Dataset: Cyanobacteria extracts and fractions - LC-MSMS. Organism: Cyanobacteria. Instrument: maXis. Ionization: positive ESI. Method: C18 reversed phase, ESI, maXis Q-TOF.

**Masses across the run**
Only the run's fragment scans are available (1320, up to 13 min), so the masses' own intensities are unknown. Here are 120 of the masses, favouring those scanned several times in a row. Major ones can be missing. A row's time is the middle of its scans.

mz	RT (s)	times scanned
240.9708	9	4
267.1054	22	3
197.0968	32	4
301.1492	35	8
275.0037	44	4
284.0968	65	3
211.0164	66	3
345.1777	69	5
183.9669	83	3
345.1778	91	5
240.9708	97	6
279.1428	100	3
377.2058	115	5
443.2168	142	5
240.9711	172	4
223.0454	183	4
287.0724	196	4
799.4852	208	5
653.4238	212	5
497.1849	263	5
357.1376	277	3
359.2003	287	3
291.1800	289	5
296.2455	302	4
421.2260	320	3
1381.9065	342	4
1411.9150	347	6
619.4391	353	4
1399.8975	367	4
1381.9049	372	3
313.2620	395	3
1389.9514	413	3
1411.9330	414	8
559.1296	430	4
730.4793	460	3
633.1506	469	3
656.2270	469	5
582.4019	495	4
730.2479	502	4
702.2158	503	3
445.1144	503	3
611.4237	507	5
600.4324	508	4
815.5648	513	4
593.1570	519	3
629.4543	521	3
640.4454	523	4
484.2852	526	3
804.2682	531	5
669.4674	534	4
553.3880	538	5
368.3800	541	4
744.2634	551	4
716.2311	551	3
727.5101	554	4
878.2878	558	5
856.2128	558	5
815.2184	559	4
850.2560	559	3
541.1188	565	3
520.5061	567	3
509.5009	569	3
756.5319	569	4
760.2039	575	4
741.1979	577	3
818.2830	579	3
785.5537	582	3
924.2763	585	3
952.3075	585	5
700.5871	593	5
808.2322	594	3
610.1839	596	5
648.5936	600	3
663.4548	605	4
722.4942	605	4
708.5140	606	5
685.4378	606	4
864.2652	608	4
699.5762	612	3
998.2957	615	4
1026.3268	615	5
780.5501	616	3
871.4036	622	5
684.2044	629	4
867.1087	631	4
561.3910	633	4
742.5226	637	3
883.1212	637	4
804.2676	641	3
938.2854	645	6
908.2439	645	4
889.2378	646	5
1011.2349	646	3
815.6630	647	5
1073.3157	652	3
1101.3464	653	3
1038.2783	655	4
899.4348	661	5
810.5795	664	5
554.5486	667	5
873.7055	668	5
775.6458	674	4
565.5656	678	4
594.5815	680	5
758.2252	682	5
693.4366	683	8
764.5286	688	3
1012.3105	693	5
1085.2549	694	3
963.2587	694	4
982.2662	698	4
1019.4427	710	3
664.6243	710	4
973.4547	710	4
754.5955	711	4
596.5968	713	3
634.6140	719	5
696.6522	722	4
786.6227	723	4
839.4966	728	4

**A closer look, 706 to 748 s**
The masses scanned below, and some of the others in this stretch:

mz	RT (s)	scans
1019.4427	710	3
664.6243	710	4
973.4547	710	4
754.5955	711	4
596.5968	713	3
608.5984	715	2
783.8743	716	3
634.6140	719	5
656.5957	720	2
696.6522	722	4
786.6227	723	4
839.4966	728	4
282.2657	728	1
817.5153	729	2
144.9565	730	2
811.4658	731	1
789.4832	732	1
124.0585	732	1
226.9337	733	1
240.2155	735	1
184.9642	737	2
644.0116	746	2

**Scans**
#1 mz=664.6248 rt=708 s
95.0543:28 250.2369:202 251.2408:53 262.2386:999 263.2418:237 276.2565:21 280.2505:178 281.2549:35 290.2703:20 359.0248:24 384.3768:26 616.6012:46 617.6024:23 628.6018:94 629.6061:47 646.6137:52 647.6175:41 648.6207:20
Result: Tentatively the lipid Cer 42:2;O3 (C42H81NO4, [M+H]+).
Annotated peaks: 646.6137: C42H80NO3+ loss of H2O; 628.6018: C42H78NO2+ loss of 2 H2O; 616.6012: C41H78NO2+ loss of CH4O2; 262.2386: C14H32NO3+

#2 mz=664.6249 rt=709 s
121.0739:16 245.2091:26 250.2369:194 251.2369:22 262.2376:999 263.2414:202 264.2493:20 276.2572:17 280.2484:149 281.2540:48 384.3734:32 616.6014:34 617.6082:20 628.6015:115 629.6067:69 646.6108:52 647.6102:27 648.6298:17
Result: Tentatively the lipid Cer 42:2;O3 (C42H81NO4, [M+H]+).
Annotated peaks: 646.6108: C42H80NO3+ loss of H2O; 628.6015: C42H78NO2+ loss of 2 H2O; 262.2376: C14H32NO3+

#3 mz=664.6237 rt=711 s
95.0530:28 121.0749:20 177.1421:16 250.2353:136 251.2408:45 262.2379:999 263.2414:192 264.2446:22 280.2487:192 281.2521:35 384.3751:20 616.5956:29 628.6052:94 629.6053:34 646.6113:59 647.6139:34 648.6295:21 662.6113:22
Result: Tentatively the lipid Cer 42:2;O3 (C42H81NO4, [M+H]+).
Annotated peaks: 646.6113: C42H80NO3+ loss of H2O; 628.6052: C42H78NO2+ loss of 2 H2O; 262.2379: C14H32NO3+

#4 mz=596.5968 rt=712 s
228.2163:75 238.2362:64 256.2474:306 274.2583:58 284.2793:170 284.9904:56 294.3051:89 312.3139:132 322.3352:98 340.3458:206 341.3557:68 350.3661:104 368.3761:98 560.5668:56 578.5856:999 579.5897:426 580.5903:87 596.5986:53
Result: Ion C38H78NO3+, likely [M+H]+ of C38H77NO3; structure open. Class: Sphingolipids. This scan alone may not settle the call.
Annotated peaks: 596.5986: precursor; 578.5856: C38H76NO2+ loss of H2O

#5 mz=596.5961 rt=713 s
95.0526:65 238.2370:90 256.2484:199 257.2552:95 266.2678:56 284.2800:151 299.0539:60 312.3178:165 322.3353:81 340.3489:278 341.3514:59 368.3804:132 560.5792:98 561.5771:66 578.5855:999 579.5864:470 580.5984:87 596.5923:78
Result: Ion C38H78NO3+, likely [M+H]+ of C38H77NO3; structure open. Much of the strong signal is not assigned to this ion.

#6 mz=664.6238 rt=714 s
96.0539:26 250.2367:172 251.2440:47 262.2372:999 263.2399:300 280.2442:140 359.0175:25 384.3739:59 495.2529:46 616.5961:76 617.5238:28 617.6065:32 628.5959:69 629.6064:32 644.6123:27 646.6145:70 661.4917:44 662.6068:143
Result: Tentatively the lipid Cer 42:2;O3 (C42H81NO4, [M+H]+).
Annotated peaks: 646.6145: C42H80NO3+ loss of H2O; 628.5959: C42H78NO2+ loss of 2 H2O; 616.5961: C41H78NO2+ loss of CH4O2; 262.2372: C14H32NO3+

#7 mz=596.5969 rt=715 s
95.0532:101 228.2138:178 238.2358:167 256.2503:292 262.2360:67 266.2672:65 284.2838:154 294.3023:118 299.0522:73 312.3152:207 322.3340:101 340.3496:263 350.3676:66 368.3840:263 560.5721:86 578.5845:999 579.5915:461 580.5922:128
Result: Ion C38H78NO3+, likely [M+H]+ of C38H77NO3; structure open. Much of the strong signal is not assigned to this ion.

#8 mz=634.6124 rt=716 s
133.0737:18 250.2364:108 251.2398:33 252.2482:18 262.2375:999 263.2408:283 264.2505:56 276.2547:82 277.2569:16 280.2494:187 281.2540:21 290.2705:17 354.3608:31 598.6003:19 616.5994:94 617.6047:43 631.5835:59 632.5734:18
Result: Ion formula probably C41H80NO3+.
Annotated peaks: 616.5994: C41H78NO2+ loss of H2O; 276.2547: C15H34NO3+; 262.2375: C14H32NO3+

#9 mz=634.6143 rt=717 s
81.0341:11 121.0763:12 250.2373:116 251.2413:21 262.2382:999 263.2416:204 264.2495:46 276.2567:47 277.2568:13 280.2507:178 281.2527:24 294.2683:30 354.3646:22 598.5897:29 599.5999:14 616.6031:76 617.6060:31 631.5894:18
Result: Ion formula probably C41H80NO3+.
Annotated peaks: 616.6031: C41H78NO2+ loss of H2O; 262.2382: C14H32NO3+

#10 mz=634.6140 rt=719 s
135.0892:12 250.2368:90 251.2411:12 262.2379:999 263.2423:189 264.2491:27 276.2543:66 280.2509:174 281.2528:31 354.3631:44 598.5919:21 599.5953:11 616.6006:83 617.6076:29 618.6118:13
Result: Ion formula probably C41H80NO3+.
Annotated peaks: 616.6006: C41H78NO2+ loss of H2O; 276.2543: C15H34NO3+; 262.2379: C14H32NO3+

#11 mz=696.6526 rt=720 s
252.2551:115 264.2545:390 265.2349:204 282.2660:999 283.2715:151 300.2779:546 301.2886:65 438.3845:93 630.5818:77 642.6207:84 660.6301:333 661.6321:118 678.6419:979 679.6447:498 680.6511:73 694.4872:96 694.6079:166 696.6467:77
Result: Ion formula probably C43H86NO5+.
Annotated peaks: 696.6467: precursor; 678.6419: C43H84NO4+ loss of H2O; 660.6301: C43H82NO3+ loss of 2 H2O; 642.6207: C43H80NO2+ loss of 3 H2O; 630.5818: C41H76NO3+; 301.2886: C22H37+

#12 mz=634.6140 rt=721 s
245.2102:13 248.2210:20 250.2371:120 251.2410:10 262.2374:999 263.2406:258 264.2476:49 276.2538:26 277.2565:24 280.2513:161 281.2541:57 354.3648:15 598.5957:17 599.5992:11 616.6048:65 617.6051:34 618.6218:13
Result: Ion formula probably C41H80NO3+.
Annotated peaks: 616.6048: C41H78NO2+ loss of H2O; 262.2374: C14H32NO3+

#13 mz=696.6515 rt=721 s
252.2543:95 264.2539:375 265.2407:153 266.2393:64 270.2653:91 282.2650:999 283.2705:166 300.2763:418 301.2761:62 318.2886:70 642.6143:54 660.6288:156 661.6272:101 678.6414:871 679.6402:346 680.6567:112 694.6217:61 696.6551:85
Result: Ion formula probably C43H86NO5+. Much of the strong signal is not assigned to this ion.

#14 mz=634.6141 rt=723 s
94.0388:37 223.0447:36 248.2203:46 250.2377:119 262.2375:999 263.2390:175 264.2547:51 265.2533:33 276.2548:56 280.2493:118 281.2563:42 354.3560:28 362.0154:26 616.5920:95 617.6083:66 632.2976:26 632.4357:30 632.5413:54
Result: Ion formula probably C41H80NO3+.
Annotated peaks: 276.2548: C15H34NO3+; 262.2375: C14H32NO3+; 248.2203: C13H30NO3+

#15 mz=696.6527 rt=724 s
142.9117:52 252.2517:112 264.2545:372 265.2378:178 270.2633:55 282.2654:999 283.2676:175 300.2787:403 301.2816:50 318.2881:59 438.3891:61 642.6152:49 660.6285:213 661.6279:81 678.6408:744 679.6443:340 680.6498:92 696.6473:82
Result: Ion formula probably C43H86NO5+.
Annotated peaks: 696.6473: precursor; 678.6408: C43H84NO4+ loss of H2O; 660.6285: C43H82NO3+ loss of 2 H2O; 642.6152: C43H80NO2+ loss of 3 H2O; 438.3891: C27H52NO3+

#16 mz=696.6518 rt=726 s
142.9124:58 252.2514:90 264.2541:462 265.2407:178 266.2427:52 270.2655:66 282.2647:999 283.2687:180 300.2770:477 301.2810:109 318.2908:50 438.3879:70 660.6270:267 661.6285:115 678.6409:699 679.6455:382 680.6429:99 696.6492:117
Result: Ion formula probably C43H86NO5+. Much of the strong signal is not assigned to this ion.

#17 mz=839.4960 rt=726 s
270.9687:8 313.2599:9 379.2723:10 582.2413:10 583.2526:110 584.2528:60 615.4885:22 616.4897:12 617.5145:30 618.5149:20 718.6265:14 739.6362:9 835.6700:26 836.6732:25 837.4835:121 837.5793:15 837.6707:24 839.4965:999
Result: Ion formula probably C46H72NaO12+. Class: Steroids and steroid derivatives. This scan alone may not settle the call.
Annotated peaks: 839.4965: precursor; 583.2526: C30H40NaO10+; 379.2723: C19H39O7+; 270.9687: C7H4NaO10+

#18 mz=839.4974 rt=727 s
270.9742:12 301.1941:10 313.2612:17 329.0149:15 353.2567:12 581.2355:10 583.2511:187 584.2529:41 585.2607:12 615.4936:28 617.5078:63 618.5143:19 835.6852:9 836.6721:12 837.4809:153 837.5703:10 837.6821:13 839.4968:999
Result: Ion formula probably C46H72NaO12+. Class: Steroids and steroid derivatives.
Annotated peaks: 839.4968: precursor; 585.2607: C30H42NaO10+; 583.2511: C30H40NaO10+; 581.2355: C30H38NaO10+; 353.2567: C17H37O7+

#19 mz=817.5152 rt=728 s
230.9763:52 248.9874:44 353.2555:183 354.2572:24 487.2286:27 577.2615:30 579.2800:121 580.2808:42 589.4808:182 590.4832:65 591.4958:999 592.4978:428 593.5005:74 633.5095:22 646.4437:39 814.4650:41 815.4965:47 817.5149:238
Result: Ion formula probably C46H73O12+. Class: Steroids and steroid derivatives. This ion alone may not settle the call.
Annotated peaks: 817.5149: precursor; 579.2800: C30H43O11+; 353.2555: C17H37O7+; 248.9874: C7H5O10+

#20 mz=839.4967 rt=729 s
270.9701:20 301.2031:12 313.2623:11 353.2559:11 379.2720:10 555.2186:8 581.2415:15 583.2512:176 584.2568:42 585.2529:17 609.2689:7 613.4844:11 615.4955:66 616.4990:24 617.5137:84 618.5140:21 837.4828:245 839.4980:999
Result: Ion formula probably C46H72NaO12+.

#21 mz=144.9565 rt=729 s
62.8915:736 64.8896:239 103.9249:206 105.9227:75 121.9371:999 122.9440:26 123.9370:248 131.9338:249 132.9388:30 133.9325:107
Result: Reads as inorganic or metal-containing ion.

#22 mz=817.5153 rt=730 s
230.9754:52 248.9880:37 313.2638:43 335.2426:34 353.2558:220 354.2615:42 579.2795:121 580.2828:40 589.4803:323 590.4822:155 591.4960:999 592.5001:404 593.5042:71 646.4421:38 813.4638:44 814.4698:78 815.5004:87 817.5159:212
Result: Ion formula probably C46H73O12+. Class: Steroids and steroid derivatives. This ion alone may not settle the call.
Annotated peaks: 817.5159: precursor; 579.2795: C30H43O11+; 353.2558: C17H37O7+

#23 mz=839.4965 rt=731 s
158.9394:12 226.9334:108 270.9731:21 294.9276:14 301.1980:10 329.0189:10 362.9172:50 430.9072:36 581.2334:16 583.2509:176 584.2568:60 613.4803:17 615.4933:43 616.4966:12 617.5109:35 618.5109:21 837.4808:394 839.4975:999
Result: Ion formula probably C46H72NaO12+.

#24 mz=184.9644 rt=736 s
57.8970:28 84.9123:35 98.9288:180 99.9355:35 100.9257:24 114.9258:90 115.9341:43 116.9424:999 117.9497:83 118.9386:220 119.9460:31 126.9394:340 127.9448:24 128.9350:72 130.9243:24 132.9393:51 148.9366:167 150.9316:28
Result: Reads as inorganic or metal-containing ion.

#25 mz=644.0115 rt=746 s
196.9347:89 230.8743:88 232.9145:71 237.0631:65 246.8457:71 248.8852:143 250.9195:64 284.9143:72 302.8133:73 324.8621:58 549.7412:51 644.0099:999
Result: Reads as inorganic or metal-containing ion. This scan alone may not settle the call.

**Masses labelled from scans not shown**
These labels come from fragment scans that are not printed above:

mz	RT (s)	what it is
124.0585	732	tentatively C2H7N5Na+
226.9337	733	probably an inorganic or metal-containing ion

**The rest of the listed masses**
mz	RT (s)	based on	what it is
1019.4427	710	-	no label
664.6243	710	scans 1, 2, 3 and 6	tentatively Cer 42:2;O3, C42H81NO4 [M+H]+
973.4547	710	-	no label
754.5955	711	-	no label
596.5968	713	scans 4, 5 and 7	probably C38H77NO3 [M+H]+
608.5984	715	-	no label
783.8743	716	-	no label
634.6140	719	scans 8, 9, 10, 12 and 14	tentatively C41H80NO3+
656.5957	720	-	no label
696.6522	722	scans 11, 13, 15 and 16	tentatively C43H86NO5+
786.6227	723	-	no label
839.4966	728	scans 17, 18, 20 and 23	tentatively C46H72NaO12+
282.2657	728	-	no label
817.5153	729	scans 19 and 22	tentatively C46H73O12+
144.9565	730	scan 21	probably an inorganic or metal-containing ion
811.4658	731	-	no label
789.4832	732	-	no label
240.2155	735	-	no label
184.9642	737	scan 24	probably an inorganic or metal-containing ion
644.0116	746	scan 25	probably an inorganic or metal-containing ion